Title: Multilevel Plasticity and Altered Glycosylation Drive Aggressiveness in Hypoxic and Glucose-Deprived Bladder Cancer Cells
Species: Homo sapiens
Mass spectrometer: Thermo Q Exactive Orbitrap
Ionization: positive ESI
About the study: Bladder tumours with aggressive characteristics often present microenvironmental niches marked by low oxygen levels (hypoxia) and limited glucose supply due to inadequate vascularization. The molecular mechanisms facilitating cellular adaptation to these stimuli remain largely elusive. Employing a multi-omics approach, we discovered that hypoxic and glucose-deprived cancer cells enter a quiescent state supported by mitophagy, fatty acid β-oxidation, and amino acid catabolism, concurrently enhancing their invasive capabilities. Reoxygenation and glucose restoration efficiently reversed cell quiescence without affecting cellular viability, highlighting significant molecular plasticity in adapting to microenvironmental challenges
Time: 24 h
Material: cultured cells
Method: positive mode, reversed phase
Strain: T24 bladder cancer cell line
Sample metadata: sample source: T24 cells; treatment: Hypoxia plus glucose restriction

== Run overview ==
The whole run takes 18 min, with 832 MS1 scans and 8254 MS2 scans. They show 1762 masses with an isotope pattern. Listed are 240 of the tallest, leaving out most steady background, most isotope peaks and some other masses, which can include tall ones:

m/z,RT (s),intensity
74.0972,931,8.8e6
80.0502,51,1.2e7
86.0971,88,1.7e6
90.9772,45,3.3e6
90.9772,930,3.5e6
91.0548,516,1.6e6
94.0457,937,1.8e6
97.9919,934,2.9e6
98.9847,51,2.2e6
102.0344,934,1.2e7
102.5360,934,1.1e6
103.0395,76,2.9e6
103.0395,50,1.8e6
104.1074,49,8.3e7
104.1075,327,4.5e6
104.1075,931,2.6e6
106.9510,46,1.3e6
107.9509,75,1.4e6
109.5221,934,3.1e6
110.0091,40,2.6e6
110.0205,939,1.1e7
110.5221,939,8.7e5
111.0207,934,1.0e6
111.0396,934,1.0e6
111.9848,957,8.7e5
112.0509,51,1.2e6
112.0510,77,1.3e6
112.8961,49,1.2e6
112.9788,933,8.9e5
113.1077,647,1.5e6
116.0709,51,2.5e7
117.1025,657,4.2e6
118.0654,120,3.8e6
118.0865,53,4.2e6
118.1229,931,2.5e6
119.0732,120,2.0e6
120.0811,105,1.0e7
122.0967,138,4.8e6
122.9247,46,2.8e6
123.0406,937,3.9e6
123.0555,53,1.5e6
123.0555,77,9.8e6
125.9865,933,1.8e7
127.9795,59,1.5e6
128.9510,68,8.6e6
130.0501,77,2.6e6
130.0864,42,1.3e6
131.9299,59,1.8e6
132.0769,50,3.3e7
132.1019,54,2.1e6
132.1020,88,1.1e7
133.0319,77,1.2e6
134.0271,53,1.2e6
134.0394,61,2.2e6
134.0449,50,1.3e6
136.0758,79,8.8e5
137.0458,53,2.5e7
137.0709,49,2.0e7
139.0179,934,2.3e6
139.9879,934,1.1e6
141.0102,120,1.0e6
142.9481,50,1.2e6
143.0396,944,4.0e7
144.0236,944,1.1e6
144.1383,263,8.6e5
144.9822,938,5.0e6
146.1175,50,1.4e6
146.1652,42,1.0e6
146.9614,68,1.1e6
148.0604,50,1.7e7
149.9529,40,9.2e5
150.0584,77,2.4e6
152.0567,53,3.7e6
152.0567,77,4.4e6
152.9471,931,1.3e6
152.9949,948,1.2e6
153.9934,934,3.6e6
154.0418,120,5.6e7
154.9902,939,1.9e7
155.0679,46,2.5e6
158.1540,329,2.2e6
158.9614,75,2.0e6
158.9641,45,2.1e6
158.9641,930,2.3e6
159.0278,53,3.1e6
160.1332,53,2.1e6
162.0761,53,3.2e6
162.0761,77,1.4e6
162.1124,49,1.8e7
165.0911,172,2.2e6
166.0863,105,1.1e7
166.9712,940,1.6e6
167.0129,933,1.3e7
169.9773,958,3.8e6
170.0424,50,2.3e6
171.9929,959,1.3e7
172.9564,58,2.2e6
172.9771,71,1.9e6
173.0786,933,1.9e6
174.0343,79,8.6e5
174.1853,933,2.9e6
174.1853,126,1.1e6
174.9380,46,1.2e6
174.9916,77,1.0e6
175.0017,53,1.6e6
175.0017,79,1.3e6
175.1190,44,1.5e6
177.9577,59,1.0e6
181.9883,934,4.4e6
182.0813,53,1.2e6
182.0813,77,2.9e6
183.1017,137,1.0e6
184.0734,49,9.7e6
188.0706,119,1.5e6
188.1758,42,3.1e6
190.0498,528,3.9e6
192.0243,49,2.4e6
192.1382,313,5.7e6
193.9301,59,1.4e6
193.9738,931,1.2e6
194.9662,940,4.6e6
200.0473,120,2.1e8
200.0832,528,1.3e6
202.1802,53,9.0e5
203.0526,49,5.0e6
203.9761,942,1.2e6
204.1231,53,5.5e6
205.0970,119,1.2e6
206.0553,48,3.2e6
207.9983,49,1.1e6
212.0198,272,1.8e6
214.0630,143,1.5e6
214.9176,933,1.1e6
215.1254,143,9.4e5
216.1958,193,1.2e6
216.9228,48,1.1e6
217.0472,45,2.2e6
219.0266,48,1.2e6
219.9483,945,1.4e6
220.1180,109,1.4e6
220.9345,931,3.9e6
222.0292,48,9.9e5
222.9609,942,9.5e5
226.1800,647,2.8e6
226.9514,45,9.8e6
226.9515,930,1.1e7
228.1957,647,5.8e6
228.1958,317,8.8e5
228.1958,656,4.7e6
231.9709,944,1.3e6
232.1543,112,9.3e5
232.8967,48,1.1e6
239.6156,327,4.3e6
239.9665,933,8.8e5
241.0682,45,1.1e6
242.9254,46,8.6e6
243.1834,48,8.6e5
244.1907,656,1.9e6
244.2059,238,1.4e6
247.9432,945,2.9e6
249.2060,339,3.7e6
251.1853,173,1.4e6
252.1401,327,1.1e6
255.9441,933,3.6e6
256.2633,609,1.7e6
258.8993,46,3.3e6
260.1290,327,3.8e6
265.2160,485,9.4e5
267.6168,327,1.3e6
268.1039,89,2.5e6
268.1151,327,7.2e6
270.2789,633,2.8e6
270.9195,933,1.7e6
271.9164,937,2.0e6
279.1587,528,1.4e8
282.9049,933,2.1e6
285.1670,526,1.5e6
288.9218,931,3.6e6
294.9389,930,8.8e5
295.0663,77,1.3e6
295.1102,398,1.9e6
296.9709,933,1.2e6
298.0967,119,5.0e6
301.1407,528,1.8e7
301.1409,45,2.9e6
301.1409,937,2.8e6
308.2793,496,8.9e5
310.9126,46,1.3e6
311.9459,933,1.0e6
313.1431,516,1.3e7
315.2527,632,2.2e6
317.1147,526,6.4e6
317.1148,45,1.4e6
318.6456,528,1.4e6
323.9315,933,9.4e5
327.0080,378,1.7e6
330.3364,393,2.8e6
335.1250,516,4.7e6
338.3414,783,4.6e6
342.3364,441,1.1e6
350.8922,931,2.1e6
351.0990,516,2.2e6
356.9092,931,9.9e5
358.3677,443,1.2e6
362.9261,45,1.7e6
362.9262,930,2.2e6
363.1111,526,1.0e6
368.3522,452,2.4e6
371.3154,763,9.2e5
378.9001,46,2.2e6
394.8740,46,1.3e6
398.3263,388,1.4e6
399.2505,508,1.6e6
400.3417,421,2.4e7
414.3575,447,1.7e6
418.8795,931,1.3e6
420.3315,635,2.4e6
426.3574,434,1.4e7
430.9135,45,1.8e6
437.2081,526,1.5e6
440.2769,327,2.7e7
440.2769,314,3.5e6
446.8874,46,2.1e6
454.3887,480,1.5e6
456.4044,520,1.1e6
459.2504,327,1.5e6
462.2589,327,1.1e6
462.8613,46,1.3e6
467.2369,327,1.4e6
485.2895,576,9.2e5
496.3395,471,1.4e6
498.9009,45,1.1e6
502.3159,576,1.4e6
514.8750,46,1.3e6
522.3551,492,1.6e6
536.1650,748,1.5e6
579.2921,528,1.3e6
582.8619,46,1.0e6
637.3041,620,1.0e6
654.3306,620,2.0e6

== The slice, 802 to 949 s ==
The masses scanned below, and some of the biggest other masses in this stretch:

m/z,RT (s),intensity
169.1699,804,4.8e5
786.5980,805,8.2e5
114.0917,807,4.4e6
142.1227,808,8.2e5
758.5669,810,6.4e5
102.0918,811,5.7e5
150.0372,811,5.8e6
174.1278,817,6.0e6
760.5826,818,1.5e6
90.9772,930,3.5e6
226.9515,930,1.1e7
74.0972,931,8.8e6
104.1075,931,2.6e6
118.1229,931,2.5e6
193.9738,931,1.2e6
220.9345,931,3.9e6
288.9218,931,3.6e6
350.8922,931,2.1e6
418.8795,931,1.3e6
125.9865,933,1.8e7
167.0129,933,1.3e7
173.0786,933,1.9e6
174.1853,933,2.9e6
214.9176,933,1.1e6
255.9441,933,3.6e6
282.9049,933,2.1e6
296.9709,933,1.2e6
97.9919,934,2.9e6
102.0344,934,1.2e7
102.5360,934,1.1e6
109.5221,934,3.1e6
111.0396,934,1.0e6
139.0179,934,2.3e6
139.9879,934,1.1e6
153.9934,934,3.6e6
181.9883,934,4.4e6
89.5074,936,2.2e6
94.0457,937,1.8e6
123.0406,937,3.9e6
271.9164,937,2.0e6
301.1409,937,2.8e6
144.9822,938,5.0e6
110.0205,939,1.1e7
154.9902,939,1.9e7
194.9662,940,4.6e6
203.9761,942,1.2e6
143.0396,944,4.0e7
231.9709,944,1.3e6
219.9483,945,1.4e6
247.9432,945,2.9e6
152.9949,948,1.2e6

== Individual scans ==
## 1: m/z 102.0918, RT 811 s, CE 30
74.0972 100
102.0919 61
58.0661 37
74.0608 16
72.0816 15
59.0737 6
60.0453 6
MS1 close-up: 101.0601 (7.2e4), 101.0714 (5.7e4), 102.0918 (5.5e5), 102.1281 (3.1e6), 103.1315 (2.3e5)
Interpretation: Ion formula C5H12NO+; adduct and structure open.
Peak assignments:
58.0661: C3H8N+
60.0453: C2H6NO+
72.0816: C4H10N+
74.0608: C3H8NO+
74.0972: C4H12N+
102.0919: C5H12NO+ (precursor)

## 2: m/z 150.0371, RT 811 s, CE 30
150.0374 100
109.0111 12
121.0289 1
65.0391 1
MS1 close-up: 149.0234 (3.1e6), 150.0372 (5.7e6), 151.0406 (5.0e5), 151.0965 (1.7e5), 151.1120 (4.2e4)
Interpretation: Ion formula C8H8NS+; adduct and structure open. Class: Benzothiazoles.
Peak assignments:
65.0391: C5H5+
109.0111: C6H5S+
150.0374: C8H8NS+ (precursor)

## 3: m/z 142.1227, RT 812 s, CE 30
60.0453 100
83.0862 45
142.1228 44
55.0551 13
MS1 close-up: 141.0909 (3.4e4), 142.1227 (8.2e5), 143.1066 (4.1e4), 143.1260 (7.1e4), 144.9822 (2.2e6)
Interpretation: C8H16NO+; most likely C8H15NO as [M+H]+. No structure assigned.
Possible structures for C8H15NO [M+H]+ (probability):
N-Cyclohexylacetamide, CC(=O)NC1CCCCC1: 47%
not listed: 53%
Peak assignments:
55.0551: C4H7+
60.0453: C2H6NO+
83.0862: C6H11+
142.1228: C8H16NO+ (precursor)

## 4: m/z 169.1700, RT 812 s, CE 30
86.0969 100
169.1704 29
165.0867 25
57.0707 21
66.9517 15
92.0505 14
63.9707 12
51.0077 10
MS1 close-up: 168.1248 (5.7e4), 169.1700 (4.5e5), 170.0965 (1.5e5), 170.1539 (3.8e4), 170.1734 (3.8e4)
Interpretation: Ion formula C10H21N2+; adduct and structure open.
Peak assignments:
57.0707: C4H9+
86.0969: C5H12N+
169.1704: C10H21N2+ (precursor)

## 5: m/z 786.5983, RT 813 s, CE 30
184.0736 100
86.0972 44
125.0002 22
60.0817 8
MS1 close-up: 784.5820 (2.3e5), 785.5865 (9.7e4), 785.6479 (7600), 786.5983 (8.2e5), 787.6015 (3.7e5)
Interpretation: phosphatidylcholine; PC 36:2; C44H84NO8P; [M+H]+.
Peak assignments:
60.0817: C3H10N+
86.0972: C5H12N+
125.0002: C2H6O4P+
184.0736: C5H15NO4P+

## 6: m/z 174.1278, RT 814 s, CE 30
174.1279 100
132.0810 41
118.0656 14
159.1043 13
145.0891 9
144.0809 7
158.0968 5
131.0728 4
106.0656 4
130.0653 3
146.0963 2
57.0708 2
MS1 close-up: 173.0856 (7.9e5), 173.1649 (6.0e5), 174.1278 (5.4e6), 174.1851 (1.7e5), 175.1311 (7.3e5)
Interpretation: Putatively 2,2,4-Trimethyl-1,2-dihydroquinoline (C12H15N, [M+H]+): CC1=CC(C)(C)Nc2ccccc21. Class: Organoheterocyclic compounds / Quinolines and derivatives.
Peak assignments:
57.0708: C4H9+
106.0656: C7H8N+
118.0656: C8H8N+
130.0653: C9H8N+
132.0810: C9H10N+
144.0809: C10H10N+
145.0891: C10H11N+•
146.0963: C10H12N+
158.0968: C11H12N+
159.1043: C11H13N+•
174.1279: C12H16N+ (precursor)

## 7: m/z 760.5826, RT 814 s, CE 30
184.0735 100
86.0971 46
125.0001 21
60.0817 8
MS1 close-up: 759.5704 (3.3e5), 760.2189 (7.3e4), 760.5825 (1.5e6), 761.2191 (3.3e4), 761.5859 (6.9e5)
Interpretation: PC 34:1, C42H82NO8P, [M+H]+; phosphatidylcholine by its class-specific fragments. Only the total of carbons and double bonds is known.
Peak assignments:
60.0817: C3H10N+
86.0971: C5H12N+
125.0001: C2H6O4P+
184.0735: C5H15NO4P+

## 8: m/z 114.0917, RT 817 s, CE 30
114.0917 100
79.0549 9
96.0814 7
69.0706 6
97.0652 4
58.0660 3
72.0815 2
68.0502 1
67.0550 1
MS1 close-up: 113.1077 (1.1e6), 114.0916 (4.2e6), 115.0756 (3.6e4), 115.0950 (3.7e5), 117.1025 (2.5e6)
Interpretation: Putatively Caprolactam (C6H11NO, [M+H]+): O=C1CCCCCN1 Could also be Cyclohexanone oxime (ON=C1CCCCC1).
Peak assignments:
67.0550: C5H7+
68.0502: C4H6N+
69.0706: C5H9+
72.0815: C4H10N+
79.0549: C6H7+
96.0814: C6H10N+
97.0652: C6H9O+
114.0917: C6H12NO+ (precursor)

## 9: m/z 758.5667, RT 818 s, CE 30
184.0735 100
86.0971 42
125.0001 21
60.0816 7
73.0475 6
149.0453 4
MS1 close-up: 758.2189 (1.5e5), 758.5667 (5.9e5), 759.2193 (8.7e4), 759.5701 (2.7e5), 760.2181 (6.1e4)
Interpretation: Fragments are those of a phosphatidylcholine. Mass fits PC 34:2, C42H80NO8P, as [M+H]+.
Peak assignments:
60.0816: C3H10N+
86.0971: C5H12N+
125.0001: C2H6O4P+
149.0453: C5H9O5+
184.0735: C5H15NO4P+

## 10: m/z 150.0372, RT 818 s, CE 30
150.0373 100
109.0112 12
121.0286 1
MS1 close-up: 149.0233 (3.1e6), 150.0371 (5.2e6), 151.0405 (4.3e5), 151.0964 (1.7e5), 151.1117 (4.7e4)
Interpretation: Ion formula C8H8NS+; adduct and structure open. Class: Benzothiazoles.
Peak assignments:
109.0112: C6H5S+
150.0373: C8H8NS+ (precursor)

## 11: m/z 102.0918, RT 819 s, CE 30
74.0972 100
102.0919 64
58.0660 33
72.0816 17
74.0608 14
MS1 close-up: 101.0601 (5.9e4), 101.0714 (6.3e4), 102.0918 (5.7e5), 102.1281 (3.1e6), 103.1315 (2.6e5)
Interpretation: Ion formula C5H12NO+; adduct and structure open.
Peak assignments:
58.0660: C3H8N+
72.0816: C4H10N+
74.0608: C3H8NO+
74.0972: C4H12N+
102.0919: C5H12NO+ (precursor)

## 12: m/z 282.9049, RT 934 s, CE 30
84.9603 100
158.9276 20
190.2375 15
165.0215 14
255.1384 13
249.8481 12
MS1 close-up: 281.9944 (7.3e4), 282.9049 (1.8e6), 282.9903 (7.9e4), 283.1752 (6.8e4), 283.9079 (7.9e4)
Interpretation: Reads as inorganic or metal-containing ion.

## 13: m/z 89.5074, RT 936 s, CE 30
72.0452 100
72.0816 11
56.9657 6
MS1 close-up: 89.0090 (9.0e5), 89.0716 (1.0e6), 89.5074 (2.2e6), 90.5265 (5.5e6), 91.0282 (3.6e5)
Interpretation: Formula: undetermined. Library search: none. The spectrum may be mixed.

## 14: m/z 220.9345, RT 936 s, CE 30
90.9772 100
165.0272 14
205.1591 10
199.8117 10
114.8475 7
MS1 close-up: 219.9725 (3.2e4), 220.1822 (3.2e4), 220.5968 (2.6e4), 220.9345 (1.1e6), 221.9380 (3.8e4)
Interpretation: Reads as inorganic or metal-containing ion.

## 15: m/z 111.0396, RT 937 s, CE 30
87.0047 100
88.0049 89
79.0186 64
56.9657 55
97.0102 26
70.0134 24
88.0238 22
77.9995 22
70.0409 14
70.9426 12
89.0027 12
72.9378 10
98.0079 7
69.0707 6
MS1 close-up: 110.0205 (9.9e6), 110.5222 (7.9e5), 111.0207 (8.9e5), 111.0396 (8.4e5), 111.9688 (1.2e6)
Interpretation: Formula: undetermined. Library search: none. The spectrum may be mixed.

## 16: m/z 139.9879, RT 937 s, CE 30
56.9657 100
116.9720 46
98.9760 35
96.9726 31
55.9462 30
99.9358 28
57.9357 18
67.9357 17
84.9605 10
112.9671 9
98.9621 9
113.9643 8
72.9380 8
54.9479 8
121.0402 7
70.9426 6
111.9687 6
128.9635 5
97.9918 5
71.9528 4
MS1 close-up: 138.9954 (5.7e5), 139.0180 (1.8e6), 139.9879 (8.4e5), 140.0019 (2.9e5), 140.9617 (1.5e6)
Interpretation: Reads as inorganic or metal-containing ion. The spectrum may be mixed.

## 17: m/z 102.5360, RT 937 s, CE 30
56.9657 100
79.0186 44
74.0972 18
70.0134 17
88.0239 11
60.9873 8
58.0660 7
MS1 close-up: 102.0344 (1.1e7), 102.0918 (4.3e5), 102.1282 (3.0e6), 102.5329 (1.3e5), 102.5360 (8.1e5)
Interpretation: Formula: undetermined. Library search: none. The spectrum may be mixed.

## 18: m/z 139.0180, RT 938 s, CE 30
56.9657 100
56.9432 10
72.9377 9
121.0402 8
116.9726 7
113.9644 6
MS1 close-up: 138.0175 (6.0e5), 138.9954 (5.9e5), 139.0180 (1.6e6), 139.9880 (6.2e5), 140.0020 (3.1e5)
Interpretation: Reads as inorganic or metal-containing ion.

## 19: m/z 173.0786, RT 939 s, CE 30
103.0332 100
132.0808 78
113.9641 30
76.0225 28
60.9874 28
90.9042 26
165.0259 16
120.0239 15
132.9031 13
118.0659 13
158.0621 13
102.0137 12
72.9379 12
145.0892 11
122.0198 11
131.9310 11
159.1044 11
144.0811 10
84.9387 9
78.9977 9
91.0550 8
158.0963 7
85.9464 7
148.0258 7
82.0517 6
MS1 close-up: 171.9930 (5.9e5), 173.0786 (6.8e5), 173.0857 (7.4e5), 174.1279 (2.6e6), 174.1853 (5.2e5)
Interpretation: Formula: undetermined. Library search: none. The spectrum may be mixed.

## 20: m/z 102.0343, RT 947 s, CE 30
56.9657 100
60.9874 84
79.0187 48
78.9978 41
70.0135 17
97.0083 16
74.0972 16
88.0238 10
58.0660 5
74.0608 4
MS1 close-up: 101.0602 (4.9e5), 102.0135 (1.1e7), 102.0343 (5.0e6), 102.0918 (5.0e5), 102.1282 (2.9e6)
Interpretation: Formula: undetermined. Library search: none. The spectrum may be mixed.

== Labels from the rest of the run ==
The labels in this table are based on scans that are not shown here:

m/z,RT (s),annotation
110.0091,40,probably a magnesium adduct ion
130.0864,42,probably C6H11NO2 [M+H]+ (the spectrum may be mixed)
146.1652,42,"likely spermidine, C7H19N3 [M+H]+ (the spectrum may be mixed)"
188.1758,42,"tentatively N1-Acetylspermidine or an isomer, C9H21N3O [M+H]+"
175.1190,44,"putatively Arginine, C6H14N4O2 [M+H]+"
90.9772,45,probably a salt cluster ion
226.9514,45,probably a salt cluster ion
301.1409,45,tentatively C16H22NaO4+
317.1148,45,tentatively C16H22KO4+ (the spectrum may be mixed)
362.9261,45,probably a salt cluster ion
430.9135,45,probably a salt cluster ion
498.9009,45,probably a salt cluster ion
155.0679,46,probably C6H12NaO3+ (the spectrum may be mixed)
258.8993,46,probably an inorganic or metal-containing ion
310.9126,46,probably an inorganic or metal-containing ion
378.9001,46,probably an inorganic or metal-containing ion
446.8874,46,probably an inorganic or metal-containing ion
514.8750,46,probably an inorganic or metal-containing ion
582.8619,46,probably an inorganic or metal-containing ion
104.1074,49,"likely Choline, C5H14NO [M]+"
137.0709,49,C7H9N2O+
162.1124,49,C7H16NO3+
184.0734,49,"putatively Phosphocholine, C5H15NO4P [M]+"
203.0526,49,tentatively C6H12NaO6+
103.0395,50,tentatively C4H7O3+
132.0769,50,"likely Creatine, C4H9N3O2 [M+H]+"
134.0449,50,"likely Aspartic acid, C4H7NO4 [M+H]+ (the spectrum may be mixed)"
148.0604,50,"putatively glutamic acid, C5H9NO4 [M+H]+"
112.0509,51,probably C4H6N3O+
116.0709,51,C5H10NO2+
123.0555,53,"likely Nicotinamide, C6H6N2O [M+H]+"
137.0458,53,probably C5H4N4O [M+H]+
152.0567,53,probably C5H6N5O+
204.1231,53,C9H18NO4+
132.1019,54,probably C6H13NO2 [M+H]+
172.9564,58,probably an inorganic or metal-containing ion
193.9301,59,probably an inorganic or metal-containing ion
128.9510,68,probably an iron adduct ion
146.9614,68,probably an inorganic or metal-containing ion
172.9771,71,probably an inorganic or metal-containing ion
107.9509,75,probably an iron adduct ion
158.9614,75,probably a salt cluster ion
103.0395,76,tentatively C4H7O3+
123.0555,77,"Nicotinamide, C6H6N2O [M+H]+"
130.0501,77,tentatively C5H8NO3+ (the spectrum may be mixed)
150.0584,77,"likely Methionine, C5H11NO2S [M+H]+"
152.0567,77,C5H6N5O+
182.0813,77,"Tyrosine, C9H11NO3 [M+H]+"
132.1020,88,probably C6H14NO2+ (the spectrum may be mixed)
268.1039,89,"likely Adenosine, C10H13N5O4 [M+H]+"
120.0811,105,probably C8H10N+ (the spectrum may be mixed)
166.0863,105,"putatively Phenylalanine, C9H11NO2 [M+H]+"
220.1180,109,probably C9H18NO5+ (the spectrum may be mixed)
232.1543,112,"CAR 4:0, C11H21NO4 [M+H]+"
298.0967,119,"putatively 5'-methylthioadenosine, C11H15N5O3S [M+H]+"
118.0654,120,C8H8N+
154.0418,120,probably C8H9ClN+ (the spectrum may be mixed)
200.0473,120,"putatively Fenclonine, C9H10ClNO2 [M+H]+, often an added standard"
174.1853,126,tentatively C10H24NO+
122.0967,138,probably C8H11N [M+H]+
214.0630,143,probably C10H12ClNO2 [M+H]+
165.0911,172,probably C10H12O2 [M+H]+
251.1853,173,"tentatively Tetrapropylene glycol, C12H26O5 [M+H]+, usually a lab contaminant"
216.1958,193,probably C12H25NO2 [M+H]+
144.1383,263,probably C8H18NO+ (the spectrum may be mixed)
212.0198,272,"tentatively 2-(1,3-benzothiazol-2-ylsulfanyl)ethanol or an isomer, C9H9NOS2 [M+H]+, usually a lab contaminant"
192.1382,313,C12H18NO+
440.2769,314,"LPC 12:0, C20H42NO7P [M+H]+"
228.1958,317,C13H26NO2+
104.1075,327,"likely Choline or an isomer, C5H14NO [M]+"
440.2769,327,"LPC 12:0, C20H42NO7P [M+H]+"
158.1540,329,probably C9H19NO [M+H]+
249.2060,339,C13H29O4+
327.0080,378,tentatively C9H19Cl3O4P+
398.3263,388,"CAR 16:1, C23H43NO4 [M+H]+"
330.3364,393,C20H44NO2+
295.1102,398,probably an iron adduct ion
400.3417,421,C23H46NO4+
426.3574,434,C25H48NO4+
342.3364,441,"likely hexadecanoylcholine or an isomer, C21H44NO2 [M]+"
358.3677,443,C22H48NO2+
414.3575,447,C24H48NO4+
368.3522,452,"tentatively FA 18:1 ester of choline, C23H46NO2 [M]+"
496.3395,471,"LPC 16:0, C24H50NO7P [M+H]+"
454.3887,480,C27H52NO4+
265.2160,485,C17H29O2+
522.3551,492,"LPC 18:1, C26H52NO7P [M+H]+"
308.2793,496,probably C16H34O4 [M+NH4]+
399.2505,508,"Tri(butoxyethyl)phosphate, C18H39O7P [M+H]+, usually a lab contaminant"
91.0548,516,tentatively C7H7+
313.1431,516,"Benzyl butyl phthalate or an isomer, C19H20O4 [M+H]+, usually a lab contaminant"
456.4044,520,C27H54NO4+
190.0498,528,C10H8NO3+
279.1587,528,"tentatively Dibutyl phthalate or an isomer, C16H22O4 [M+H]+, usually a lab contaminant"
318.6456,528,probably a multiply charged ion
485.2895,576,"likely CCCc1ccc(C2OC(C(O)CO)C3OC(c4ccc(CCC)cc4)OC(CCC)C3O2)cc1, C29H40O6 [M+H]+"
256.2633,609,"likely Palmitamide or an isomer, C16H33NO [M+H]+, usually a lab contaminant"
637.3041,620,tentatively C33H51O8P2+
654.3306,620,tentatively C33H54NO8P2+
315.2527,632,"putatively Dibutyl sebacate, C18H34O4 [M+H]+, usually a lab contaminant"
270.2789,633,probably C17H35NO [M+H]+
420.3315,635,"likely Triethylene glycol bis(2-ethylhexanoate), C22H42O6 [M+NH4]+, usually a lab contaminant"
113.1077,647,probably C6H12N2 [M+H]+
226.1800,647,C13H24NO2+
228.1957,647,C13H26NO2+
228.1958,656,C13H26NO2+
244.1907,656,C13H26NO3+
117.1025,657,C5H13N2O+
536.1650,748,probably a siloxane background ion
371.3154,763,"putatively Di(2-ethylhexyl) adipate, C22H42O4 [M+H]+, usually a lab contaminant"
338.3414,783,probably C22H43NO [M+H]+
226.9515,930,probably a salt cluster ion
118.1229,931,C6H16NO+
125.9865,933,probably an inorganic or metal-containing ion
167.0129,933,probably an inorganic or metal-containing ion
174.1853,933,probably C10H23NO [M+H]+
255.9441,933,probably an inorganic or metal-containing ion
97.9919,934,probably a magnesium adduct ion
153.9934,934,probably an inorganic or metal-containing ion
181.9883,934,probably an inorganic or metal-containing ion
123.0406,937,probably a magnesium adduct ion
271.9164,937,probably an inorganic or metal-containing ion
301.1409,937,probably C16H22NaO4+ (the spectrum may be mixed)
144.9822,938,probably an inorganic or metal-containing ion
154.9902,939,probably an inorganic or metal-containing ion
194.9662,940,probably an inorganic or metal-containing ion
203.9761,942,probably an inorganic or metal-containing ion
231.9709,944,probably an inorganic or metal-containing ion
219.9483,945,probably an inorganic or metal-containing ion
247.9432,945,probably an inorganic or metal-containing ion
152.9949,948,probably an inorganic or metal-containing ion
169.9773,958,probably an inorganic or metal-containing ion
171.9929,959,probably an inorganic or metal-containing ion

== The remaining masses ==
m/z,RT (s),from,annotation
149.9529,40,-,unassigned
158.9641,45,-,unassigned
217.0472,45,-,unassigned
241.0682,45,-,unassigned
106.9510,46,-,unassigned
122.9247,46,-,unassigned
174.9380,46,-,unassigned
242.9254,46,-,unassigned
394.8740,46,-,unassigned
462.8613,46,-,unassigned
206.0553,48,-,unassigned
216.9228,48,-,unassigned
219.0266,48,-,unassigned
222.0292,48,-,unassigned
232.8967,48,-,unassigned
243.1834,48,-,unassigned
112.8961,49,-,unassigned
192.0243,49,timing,probably [M+2Na-H]+ of the molecule that gives 148.0604 (putatively glutamic acid)
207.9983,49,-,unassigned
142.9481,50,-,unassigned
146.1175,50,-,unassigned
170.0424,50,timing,probably [M+Na]+ of the molecule that gives 148.0604 (putatively glutamic acid)
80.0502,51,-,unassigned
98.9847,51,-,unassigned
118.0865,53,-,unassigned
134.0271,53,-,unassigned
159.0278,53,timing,probably [M+Na]+ of the molecule that gives 137.0458 (C5H4N4O)
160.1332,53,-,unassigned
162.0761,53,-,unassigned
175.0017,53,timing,probably [M+K]+ of the molecule that gives 137.0458 (C5H4N4O)
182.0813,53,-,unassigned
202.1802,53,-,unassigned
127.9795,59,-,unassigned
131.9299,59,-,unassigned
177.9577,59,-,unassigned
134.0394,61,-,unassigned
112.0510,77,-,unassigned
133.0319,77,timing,probably [M+H-NH3]+ of the molecule that gives 150.0584 (likely Methionine)
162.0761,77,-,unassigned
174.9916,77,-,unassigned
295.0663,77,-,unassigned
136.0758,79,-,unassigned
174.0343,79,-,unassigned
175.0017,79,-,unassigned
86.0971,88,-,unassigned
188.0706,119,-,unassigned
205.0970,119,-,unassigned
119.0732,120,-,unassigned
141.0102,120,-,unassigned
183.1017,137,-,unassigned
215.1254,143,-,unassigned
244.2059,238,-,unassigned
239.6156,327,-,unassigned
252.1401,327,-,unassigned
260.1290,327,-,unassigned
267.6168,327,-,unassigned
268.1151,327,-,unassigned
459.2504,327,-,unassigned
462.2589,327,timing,probably [M+Na]+ of the molecule that gives 440.2769 (LPC 12:0)
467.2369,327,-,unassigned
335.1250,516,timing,"probably [M+Na]+ of the molecule that gives 313.1431 (Benzyl butyl phthalate or an isomer), usually a lab contaminant"
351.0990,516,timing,"probably [M+K]+ of the molecule that gives 313.1431 (Benzyl butyl phthalate or an isomer), usually a lab contaminant"
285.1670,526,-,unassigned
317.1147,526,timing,"probably [M+K]+ of the molecule that gives 279.1587 (tentatively Dibutyl phthalate or an isomer), usually a lab contaminant"
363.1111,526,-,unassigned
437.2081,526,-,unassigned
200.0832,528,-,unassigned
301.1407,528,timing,"probably [M+Na]+ of the molecule that gives 279.1587 (tentatively Dibutyl phthalate or an isomer), usually a lab contaminant"
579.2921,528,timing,"probably [2M+Na]+ of the molecule that gives 279.1587 (tentatively Dibutyl phthalate or an isomer), usually a lab contaminant"
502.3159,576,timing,probably [M+NH4]+ of the molecule that gives 485.2895 (C29H40O6)
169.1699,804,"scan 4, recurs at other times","C10H21N2+ (perhaps background, or a peak's tail)"
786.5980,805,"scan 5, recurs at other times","PC 36:2, C44H84NO8P [M+H]+ (perhaps background, or a peak's tail)"
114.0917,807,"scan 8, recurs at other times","putatively Caprolactam or an isomer, C6H11NO [M+H]+, usually a lab contaminant (perhaps background, or a peak's tail)"
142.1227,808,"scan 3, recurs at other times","probably C8H15NO [M+H]+ (perhaps background, or a peak's tail)"
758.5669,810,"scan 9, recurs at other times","PC 34:2, C42H80NO8P [M+H]+ (perhaps background, or a peak's tail)"
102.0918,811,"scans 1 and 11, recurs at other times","C5H12NO+ (perhaps background, or a peak's tail)"
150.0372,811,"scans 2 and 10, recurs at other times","C8H8NS+ (perhaps background, or a peak's tail)"
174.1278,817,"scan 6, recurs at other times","putatively 2,2,4-Trimethyl-1,2-dihydroquinoline, C12H15N [M+H]+, usually a lab contaminant (perhaps background, or a peak's tail)"
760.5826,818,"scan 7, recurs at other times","PC 34:1, C42H82NO8P [M+H]+ (perhaps background, or a peak's tail)"
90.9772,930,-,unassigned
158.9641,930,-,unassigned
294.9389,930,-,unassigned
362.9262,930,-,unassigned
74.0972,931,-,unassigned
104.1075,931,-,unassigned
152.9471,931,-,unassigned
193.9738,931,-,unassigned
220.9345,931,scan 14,probably an inorganic or metal-containing ion
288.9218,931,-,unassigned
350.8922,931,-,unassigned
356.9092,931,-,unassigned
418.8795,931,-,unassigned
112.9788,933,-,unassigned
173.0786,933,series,"probably a PEG-type polymer or detergent, in a series with steps of C2H4O"
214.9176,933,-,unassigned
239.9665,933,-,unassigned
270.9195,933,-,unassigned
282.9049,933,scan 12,probably an inorganic or metal-containing ion
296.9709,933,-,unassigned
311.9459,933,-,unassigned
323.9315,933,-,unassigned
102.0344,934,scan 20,unassigned
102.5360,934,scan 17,unassigned
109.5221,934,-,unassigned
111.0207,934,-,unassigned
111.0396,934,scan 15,unassigned
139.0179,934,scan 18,probably an inorganic or metal-containing ion
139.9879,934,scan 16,probably an inorganic or metal-containing ion
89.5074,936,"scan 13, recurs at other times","unassigned (perhaps background, or a peak's tail)"
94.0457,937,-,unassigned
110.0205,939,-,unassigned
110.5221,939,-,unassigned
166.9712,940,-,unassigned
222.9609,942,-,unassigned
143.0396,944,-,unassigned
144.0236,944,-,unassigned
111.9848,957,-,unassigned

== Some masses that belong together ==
- At 50 s, 3 masses probably come from one molecule, putatively glutamic acid (C5H9NO4): 148.0604 [M+H]+, 170.0424 [M+Na]+ and 192.0243 [M+2Na-H]+.
- At 53 s, 3 masses probably come from one molecule, C5H4N4O: 137.0458 [M+H]+, 159.0278 [M+Na]+ and 175.0017 [M+K]+.
- At 77 s, 2 masses probably come from one molecule, likely Methionine (C5H11NO2S): 150.0584 [M+H]+ and 133.0319 [M+H-NH3]+.
- At 327 s, 2 masses probably come from one molecule, LPC 12:0 (C20H42NO7P): 440.2769 [M+H]+ and 462.2589 [M+Na]+.
- At 516 s, 3 masses probably come from one molecule, Benzyl butyl phthalate or an isomer (C19H20O4), usually a lab contaminant: 313.1431 [M+H]+, 335.1250 [M+Na]+ and 351.0990 [M+K]+.
- At 528 s, 4 masses probably come from one molecule, tentatively Dibutyl phthalate or an isomer (C16H22O4), usually a lab contaminant: 279.1587 [M+H]+, 301.1407 [M+Na]+, 317.1147 [M+K]+ and 579.2921 [2M+Na]+.
- At 576 s, 2 masses probably come from one molecule, likely CCCc1ccc(C2OC(C(O)CO)C3OC(c4ccc(CCC)cc4)OC(CCC)C3O2)cc1 (C29H40O6): 485.2895 [M+H]+ and 502.3159 [M+NH4]+.